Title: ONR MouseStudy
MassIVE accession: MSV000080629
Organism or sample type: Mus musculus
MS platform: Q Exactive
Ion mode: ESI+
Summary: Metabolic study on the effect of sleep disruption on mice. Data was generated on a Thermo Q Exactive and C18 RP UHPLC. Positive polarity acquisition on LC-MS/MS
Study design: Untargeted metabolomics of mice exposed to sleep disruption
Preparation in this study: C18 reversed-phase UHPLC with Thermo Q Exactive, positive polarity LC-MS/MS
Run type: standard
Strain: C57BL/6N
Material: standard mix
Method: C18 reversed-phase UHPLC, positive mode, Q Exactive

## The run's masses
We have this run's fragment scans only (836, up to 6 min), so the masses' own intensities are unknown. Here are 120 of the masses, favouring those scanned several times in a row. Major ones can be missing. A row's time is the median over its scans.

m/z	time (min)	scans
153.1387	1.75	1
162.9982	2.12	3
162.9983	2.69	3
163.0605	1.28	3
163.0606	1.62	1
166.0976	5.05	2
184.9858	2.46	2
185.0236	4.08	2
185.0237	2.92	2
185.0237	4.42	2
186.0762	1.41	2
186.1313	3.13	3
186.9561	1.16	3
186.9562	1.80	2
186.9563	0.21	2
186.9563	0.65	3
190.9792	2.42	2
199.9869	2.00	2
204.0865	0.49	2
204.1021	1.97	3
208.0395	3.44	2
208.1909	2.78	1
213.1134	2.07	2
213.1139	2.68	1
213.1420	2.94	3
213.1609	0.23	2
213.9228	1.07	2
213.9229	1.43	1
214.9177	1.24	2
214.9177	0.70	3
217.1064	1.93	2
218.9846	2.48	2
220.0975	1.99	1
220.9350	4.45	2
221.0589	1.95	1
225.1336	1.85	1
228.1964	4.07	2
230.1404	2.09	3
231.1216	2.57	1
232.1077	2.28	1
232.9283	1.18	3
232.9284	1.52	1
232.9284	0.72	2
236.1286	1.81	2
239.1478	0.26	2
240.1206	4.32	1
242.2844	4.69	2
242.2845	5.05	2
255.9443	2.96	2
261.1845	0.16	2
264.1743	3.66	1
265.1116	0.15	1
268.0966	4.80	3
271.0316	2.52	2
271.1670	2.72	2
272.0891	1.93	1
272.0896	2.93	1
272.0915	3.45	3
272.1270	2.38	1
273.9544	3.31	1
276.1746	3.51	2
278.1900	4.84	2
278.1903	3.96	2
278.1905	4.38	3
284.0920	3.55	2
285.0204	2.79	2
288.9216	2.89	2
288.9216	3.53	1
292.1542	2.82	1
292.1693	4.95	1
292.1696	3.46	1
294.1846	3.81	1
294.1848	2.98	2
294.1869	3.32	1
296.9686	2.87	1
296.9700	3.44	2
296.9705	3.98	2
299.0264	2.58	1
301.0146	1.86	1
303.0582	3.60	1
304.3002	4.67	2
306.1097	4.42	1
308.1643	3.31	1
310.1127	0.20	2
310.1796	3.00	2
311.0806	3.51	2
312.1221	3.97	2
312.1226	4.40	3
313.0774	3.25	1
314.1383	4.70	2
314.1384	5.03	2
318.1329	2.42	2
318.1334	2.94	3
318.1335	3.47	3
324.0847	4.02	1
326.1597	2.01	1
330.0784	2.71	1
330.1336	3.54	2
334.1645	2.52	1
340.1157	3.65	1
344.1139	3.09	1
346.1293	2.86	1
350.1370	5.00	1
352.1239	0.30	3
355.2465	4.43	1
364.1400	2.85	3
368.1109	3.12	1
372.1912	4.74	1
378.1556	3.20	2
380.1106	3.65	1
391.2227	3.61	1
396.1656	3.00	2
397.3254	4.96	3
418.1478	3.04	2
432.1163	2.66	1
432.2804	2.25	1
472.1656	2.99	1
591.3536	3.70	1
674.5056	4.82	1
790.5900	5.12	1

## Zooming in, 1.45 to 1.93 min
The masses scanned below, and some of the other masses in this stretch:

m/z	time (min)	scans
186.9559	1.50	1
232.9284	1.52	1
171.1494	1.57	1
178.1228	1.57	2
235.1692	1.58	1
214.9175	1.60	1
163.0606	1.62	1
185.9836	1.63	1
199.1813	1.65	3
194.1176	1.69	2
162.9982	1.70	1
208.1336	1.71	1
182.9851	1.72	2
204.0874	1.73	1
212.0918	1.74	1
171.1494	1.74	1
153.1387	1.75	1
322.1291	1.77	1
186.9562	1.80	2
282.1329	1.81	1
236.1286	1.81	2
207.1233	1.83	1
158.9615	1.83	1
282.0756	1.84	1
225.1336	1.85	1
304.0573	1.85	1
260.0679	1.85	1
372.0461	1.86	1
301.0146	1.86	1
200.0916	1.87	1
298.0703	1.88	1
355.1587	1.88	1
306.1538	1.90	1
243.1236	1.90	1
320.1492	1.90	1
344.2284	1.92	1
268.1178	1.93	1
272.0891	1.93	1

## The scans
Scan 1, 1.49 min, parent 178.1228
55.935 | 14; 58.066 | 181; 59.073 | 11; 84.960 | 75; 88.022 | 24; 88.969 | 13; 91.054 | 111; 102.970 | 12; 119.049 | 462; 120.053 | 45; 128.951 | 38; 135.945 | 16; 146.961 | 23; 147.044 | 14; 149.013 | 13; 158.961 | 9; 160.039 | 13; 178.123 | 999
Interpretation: Composition C11H16NO+; not identified further. This scan alone may not settle the call. Estimated probability 0.98.
Peaks:
  m/z 58.066 C3H8N+
  m/z 91.054 C7H7+ (loss of C4H9NO)
  m/z 119.049 C8H7O+ (loss of C3H9N)
  m/z 178.123 precursor
Candidates for C11H16NO [M]+, with the chance of each:
  (2-formylphenyl)methyl-trimethylazanium, C[N+](C)(C)Cc1ccccc1C=O (34%)
  (3-formylphenyl)methyl-trimethylazanium, C[N+](C)(C)Cc1cccc(C=O)c1 (17%)
  trimethyl(phenacyl)azanium, C[N+](C)(C)CC(=O)c1ccccc1 (7%)
  (4-formylphenyl)methyl-trimethylazanium, C[N+](C)(C)Cc1ccc(C=O)cc1 (5%)
  other (37%)

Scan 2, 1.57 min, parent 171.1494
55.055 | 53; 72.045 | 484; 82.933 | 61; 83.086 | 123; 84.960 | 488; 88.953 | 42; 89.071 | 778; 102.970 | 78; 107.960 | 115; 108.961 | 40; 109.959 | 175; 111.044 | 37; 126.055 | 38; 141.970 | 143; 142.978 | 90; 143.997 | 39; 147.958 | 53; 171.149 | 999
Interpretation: Likely formula C9H18N2O ([M+H]+, ion C9H19N2O+). This scan alone may not settle the call. Estimated probability 0.83.
Peaks:
  m/z 55.055 C4H7+
  m/z 72.045 C3H6NO+ (loss of C6H13N)
  m/z 83.086 C6H11+ (loss of C3H8N2O)
  m/z 89.071 C3H9N2O+ (loss of C6H10)
  m/z 171.149 precursor
Candidates for C9H18N2O [M+H]+, with the chance of each:
  3-Cyclohexyl-1,1-dimethylurea, CN(C)C(=O)NC1CCCCC1 (10%)
  1-Cyclohexyl-3-ethylurea, CCNC(=O)NC1CCCCC1 (3%)
  other (87%)

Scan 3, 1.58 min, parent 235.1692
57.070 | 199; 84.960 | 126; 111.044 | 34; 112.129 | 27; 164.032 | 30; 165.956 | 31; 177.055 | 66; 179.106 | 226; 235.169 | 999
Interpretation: Likely formula C15H22O2 ([M+H]+, ion C15H23O2+). This scan alone may not settle the call. Estimated probability 0.81.
Peaks:
  m/z 57.070 C4H9+
  m/z 111.044 C6H7O2+
  m/z 179.106 C11H15O2+ (loss of C4H8)
  m/z 235.169 precursor
Candidates for C15H22O2 [M+H]+, with the chance of each:
  3,5-Ditert-butyl-4-hydroxybenzaldehyde, CC(C)(C)c1cc(C=O)cc(C(C)(C)C)c1O (27%)
  methyl 4-(2,3-dimethylpentan-2-yl)benzoate, CCC(C)C(C)(C)c1ccc(C(=O)OC)cc1 (6%)
  3,5-Di-tert-butylsalicylaldehyde, CC(C)(C)c1cc(C=O)c(O)c(C(C)(C)C)c1 (6%)
  other (61%)

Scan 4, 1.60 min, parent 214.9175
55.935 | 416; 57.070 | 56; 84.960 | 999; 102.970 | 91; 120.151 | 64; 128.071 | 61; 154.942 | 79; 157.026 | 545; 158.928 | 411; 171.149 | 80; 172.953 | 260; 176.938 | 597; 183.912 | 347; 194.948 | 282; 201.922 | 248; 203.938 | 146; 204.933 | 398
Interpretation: Likely inorganic or metal-containing ion. Estimated probability 0.80.

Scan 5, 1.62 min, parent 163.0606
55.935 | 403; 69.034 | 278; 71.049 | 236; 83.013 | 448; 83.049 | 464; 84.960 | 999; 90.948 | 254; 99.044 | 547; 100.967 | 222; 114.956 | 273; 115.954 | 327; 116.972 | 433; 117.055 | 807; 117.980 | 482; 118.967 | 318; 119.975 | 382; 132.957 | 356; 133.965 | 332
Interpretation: Composition C6H11O5+; not identified further. Some main peaks are unassigned, so the spectrum may be mixed.

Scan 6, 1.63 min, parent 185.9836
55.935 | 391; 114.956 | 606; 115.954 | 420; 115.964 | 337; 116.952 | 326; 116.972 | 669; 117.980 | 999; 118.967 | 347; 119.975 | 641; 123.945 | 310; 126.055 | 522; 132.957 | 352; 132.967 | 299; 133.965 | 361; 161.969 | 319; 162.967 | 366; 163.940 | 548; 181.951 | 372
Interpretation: Likely inorganic or metal-containing ion. Estimated probability 0.80.

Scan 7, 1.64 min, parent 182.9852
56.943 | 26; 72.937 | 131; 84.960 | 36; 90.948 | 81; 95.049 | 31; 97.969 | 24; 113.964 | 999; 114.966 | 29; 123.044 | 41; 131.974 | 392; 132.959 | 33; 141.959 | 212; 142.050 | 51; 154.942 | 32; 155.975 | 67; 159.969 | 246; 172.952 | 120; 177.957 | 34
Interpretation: Likely inorganic or metal-containing ion. Estimated probability 0.80.

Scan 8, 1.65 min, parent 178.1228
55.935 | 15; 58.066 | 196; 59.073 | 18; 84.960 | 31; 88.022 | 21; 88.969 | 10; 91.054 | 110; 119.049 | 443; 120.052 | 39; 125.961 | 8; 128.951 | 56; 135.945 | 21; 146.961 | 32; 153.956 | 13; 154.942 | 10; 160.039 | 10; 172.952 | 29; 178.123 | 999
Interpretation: Composition C11H16NO+; not identified further. This scan alone may not settle the call. Estimated probability 0.98.
Peaks:
  m/z 58.066 C3H8N+
  m/z 91.054 C7H7+ (loss of C4H9NO)
  m/z 119.049 C8H7O+ (loss of C3H9N)
  m/z 178.123 precursor
Candidates for C11H16NO [M]+, with the chance of each:
  (2-formylphenyl)methyl-trimethylazanium, C[N+](C)(C)Cc1ccccc1C=O (34%)
  (3-formylphenyl)methyl-trimethylazanium, C[N+](C)(C)Cc1cccc(C=O)c1 (17%)
  trimethyl(phenacyl)azanium, C[N+](C)(C)CC(=O)c1ccccc1 (7%)
  (4-formylphenyl)methyl-trimethylazanium, C[N+](C)(C)Cc1ccc(C=O)cc1 (5%)
  other (37%)

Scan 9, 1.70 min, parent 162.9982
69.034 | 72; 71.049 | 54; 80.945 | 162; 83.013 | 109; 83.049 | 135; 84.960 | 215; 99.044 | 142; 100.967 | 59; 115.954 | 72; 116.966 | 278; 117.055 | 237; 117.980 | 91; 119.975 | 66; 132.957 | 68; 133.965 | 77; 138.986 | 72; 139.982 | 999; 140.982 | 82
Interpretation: Likely inorganic or metal-containing ion. This scan alone may not settle the call. Estimated probability 0.78.

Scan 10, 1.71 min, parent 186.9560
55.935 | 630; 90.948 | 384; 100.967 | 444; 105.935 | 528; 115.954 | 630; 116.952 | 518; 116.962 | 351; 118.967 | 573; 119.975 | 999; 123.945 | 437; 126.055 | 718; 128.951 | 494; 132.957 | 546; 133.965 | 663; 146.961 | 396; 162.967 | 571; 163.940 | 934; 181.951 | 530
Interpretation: Likely inorganic or metal-containing ion. This scan alone may not settle the call. Estimated probability 0.78.

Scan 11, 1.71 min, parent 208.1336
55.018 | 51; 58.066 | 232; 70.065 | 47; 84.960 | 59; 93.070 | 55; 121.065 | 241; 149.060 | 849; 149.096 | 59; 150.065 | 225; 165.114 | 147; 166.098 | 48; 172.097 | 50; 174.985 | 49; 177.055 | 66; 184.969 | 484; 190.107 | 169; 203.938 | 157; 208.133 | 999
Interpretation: Composition C12H18NO2+; not identified further. Estimated probability 0.92.
Peaks:
  m/z 55.018 C3H3O+
  m/z 58.066 C3H8N+
  m/z 70.065 C4H8N+
  m/z 93.070 C7H9+
  m/z 121.065 C8H9O+ (loss of C4H9NO)
  m/z 149.060 C9H9O2+ (loss of C3H9N)
  m/z 149.096 C10H13O+ (loss of C2H5NO)
  m/z 165.114 C10H15NO+•
  m/z 208.133 precursor

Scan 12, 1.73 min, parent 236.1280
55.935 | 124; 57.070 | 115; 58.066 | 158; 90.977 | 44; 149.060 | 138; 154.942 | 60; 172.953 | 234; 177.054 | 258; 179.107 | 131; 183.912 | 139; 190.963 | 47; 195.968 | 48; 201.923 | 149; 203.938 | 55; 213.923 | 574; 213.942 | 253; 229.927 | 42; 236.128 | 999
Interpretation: Best ion formula, uncertain: C13H18NO3+.

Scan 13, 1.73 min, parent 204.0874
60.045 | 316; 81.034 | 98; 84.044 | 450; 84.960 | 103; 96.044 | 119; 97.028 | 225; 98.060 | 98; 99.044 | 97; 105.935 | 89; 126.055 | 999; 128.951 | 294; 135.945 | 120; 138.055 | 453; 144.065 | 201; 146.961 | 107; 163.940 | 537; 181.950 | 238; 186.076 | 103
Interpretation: Tentatively N-acetylglucosamine, CC(=O)NC1C(O)OC(CO)C(O)C1O or a related isomer (C8H15NO6, [M+H-H2O]+). Estimated probability 0.52.
Peaks:
  m/z 60.045 C2H6NO+
  m/z 81.034 C5H5O+
  m/z 84.044 C4H6NO+
  m/z 96.044 C5H6NO+
  m/z 97.028 C5H5O2+
  m/z 98.060 C5H8NO+
  m/z 99.044 C5H7O2+
  m/z 126.055 C6H8NO2+ (loss of C2H6O3)
  m/z 138.055 C7H8NO2+
  m/z 144.065 C6H10NO3+ (loss of C2H4O2)
  m/z 186.076 C8H12NO4+ (loss of H2O)
Candidates, with the chance of each:
  N-acetylglucosamine, CC(=O)NC1C(O)OC(CO)C(O)C1O as [M+H-H2O]+ (20%)
  N-Acetyl-glucopyranosylamine, CC(=O)NC1OC(CO)C(O)C(O)C1O as [M+H-H2O]+ (8%)
  CC1=NC2C(O1)OC(CO)C(O)C2O as [M+H]+ (6%)
  N-Acetyl-D-Mannosamine, CC(=O)NC(C=O)C(O)C(O)C(O)CO as [M+H-H2O]+ (4%)
  other (62%)

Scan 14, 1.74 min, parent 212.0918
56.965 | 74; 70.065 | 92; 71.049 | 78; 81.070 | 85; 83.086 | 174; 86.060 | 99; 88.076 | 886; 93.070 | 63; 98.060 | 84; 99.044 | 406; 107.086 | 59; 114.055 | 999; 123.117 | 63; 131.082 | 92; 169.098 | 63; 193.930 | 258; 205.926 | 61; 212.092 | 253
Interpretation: Composition C10H14NO4+; not identified further. Estimated probability 1.00.
Peaks:
  m/z 70.065 C4H8N+
  m/z 71.049 C4H7O+
  m/z 81.070 C6H9+
  m/z 83.086 C6H11+
  m/z 86.060 C4H8NO+
  m/z 88.076 C4H10NO+
  m/z 93.070 C7H9+
  m/z 98.060 C5H8NO+
  m/z 99.044 C5H7O2+
  m/z 107.086 C8H11+
  m/z 114.055 C5H8NO2+ (loss of C5H6O2)
  m/z 212.092 precursor

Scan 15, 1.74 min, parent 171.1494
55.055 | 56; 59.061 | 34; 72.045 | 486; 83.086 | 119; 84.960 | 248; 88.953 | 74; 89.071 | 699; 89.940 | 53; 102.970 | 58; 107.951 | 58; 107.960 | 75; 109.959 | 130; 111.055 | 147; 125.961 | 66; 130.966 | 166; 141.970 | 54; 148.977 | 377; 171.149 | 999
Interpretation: Tentatively 3-Cyclohexyl-1,1-dimethylurea, CN(C)C(=O)NC1CCCCC1 (C9H18N2O, [M+H]+). Estimated probability 0.52.
Peaks:
  m/z 55.055 C4H7+
  m/z 59.061 C2H7N2+
  m/z 72.045 C3H6NO+ (loss of C6H13N)
  m/z 83.086 C6H11+ (loss of C3H8N2O)
  m/z 89.071 C3H9N2O+ (loss of C6H10)
  m/z 171.149 precursor
Candidates for C9H18N2O [M+H]+, with the chance of each:
  3-Cyclohexyl-1,1-dimethylurea, CN(C)C(=O)NC1CCCCC1 (52%)
  other (48%)

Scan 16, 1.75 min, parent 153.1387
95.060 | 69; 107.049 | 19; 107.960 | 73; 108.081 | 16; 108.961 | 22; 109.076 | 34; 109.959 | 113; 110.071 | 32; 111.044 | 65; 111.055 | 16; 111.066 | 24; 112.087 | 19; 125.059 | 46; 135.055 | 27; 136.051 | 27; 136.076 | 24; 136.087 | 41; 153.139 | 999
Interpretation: Best ion formula, uncertain: C9H17N2+. This ion alone may not settle the call.

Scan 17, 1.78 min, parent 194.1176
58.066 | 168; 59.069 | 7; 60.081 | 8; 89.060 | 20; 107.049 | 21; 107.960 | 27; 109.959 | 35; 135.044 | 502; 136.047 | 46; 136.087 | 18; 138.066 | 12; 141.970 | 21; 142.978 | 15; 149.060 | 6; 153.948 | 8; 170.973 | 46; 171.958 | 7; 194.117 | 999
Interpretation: Likely formula C11H15NO2 ([M+H]+, ion C11H16NO2+). This scan alone may not settle the call. Estimated probability 0.83.
Peaks:
  m/z 58.066 C3H8N+
  m/z 107.049 C7H7O+ (loss of C4H9NO)
  m/z 135.044 C8H7O2+ (loss of C3H9N)
  m/z 194.117 precursor

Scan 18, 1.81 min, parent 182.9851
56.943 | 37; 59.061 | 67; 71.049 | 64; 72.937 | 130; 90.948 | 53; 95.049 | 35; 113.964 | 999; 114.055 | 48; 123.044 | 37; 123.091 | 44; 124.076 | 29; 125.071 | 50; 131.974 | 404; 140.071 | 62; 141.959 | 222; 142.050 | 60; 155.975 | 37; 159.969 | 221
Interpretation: Likely inorganic or metal-containing ion. Estimated probability 0.80.

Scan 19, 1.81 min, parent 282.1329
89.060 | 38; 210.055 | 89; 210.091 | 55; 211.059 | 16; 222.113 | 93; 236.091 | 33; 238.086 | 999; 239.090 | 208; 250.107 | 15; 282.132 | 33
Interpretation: Best ion formula, uncertain: C12H21NNaO5+. This ion alone may not settle the call.

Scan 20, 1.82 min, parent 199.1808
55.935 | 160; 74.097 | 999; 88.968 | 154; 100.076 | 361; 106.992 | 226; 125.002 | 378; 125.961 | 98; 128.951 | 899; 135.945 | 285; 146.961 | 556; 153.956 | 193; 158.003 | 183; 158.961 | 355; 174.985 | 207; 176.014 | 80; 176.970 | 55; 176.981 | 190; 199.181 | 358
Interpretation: Best ion formula, uncertain: C11H23N2O+. This scan alone may not settle the call. Some main peaks are unassigned, so the spectrum may be mixed.

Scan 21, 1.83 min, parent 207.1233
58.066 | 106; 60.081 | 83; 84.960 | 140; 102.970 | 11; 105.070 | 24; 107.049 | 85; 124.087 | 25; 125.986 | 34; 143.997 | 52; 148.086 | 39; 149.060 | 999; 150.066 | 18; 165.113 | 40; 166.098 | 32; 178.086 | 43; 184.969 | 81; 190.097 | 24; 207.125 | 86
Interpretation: Best ion formula, uncertain: C10H15N4O+. This spectrum alone may not be enough to confirm it.

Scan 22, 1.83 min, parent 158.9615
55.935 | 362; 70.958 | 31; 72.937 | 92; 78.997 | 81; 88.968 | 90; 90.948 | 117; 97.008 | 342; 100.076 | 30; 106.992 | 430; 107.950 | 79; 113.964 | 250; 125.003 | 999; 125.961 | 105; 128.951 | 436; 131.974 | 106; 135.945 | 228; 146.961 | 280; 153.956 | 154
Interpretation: Likely salt cluster ion. Estimated probability 0.80.

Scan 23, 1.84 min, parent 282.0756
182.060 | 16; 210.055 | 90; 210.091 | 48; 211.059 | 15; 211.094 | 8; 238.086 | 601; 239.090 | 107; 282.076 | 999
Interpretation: Likely formula C16H11NO4 ([M+H]+, ion C16H12NO4+). Estimated probability 0.82.
Peaks:
  m/z 210.055 C13H8NO2+ (loss of C3H4O2)
  m/z 210.091 C14H12NO+ (loss of C2O3)
  m/z 238.086 C15H12NO2+ (loss of CO2)
  m/z 282.076 precursor

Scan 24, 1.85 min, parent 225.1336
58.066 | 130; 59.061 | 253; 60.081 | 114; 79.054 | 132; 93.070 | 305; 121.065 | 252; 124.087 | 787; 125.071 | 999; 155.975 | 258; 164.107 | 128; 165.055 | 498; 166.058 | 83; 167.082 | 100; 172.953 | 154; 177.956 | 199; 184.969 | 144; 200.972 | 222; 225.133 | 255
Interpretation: Fragments with one fitting formula: 60.081 C3H10N+, 59.061 C2H7N2+, 58.066 C3H8N+. No confident formula. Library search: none.

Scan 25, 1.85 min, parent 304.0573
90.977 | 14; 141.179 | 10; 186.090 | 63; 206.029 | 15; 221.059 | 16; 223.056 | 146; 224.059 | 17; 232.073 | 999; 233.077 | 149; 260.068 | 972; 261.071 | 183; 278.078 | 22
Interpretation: Appears at about the same time as scan 23, and the two masses fit one molecule, C16H11NO4, as [M+H]+ there and [M+Na]+ here. So this ion is probably C16H11NNaO4+.
Peaks:
  m/z 232.073 C14H11NNaO+ (loss of C2O3)
  m/z 260.068 C15H11NNaO2+ (loss of CO2)
Candidates for C16H11NO4 [M+Na]+, with the chance of each:
  O=C(O)C(=O)N1c2ccccc2CC(=O)c2ccccc21 (in silico) (6%)
  O=C(O)C(=O)N1c2ccccc2C2OC2c2ccccc21 (in silico) (4%)
  other (90%)

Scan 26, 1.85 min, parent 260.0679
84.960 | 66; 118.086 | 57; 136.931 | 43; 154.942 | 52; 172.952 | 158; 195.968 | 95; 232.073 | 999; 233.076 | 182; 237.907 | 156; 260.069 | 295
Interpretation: Losses from the precursor: CO to 232.073. Fragments with one fitting formula: 118.086 C5H12NO2+. Candidate ion formulas, none certain: C11H15ClNO4+ 0.14. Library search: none.

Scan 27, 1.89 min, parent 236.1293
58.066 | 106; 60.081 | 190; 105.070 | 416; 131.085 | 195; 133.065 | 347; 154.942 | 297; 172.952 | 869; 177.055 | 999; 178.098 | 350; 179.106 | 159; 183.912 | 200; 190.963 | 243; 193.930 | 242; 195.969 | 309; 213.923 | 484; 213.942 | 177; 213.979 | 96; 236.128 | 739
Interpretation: Fragments with one fitting formula: 131.085 C10H11+, 105.070 C8H9+, 60.081 C3H10N+, 58.066 C3H8N+. No confident formula. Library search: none.

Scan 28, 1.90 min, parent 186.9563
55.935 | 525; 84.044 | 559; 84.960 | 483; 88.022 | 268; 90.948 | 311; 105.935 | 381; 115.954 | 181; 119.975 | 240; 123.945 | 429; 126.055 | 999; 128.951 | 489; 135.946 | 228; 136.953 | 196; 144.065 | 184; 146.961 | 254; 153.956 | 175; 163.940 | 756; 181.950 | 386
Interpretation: Likely inorganic or metal-containing ion. Estimated probability 0.80.

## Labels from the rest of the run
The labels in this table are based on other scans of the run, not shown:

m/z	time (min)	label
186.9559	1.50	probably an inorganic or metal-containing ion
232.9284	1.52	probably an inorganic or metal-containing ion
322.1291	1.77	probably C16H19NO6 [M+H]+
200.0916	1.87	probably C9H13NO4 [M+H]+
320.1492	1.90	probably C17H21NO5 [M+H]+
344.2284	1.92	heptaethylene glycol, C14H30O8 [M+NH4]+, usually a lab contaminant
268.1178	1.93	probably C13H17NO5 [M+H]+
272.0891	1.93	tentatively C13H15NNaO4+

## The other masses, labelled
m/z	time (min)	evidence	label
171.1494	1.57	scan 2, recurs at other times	probably C9H18N2O [M+H]+ (perhaps background, or a peak's tail)
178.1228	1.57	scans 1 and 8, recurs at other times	probably C11H16NO+ (perhaps background, or a peak's tail)
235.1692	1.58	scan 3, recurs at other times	probably C15H22O2 [M+H]+ (perhaps background, or a peak's tail)
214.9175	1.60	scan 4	probably an inorganic or metal-containing ion
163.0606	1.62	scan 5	probably C6H11O5+ (the spectrum may be mixed)
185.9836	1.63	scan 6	probably an inorganic or metal-containing ion
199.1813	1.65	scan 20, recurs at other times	tentatively C11H23N2O+ (the spectrum may be mixed) (perhaps background, or a peak's tail)
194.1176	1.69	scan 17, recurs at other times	probably C11H15NO2 [M+H]+ (perhaps background, or a peak's tail)
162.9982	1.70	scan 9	probably an inorganic or metal-containing ion
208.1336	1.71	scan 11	C12H18NO2+
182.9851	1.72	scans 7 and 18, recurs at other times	probably an inorganic or metal-containing ion (perhaps background, or a peak's tail)
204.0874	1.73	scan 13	tentatively N-acetylglucosamine or an isomer, C8H15NO6 [M+H-H2O]+
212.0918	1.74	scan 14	C10H14NO4+
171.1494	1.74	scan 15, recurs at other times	tentatively 3-Cyclohexyl-1,1-dimethylurea, C9H18N2O [M+H]+ (perhaps background, or a peak's tail)
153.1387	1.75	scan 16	tentatively C9H17N2+
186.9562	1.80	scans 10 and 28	probably an inorganic or metal-containing ion
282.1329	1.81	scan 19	tentatively C12H21NNaO5+
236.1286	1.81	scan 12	tentatively C13H18NO3+
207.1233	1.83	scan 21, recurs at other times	tentatively C10H15N4O+ (perhaps background, or a peak's tail)
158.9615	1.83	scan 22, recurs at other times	probably a salt cluster ion (perhaps background, or a peak's tail)
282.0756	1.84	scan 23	probably C16H11NO4 [M+H]+
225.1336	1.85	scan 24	unknown
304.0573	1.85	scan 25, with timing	probably [M+Na]+ of the molecule that gives 282.0756 (C16H11NO4)
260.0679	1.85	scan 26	unknown
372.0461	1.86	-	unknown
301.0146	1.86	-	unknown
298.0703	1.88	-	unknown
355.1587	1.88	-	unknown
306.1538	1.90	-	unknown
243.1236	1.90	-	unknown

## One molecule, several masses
- At 1.84 min, 2 masses probably come from one molecule, C16H11NO4: 282.0756 [M+H]+ and 304.0573 [M+Na]+.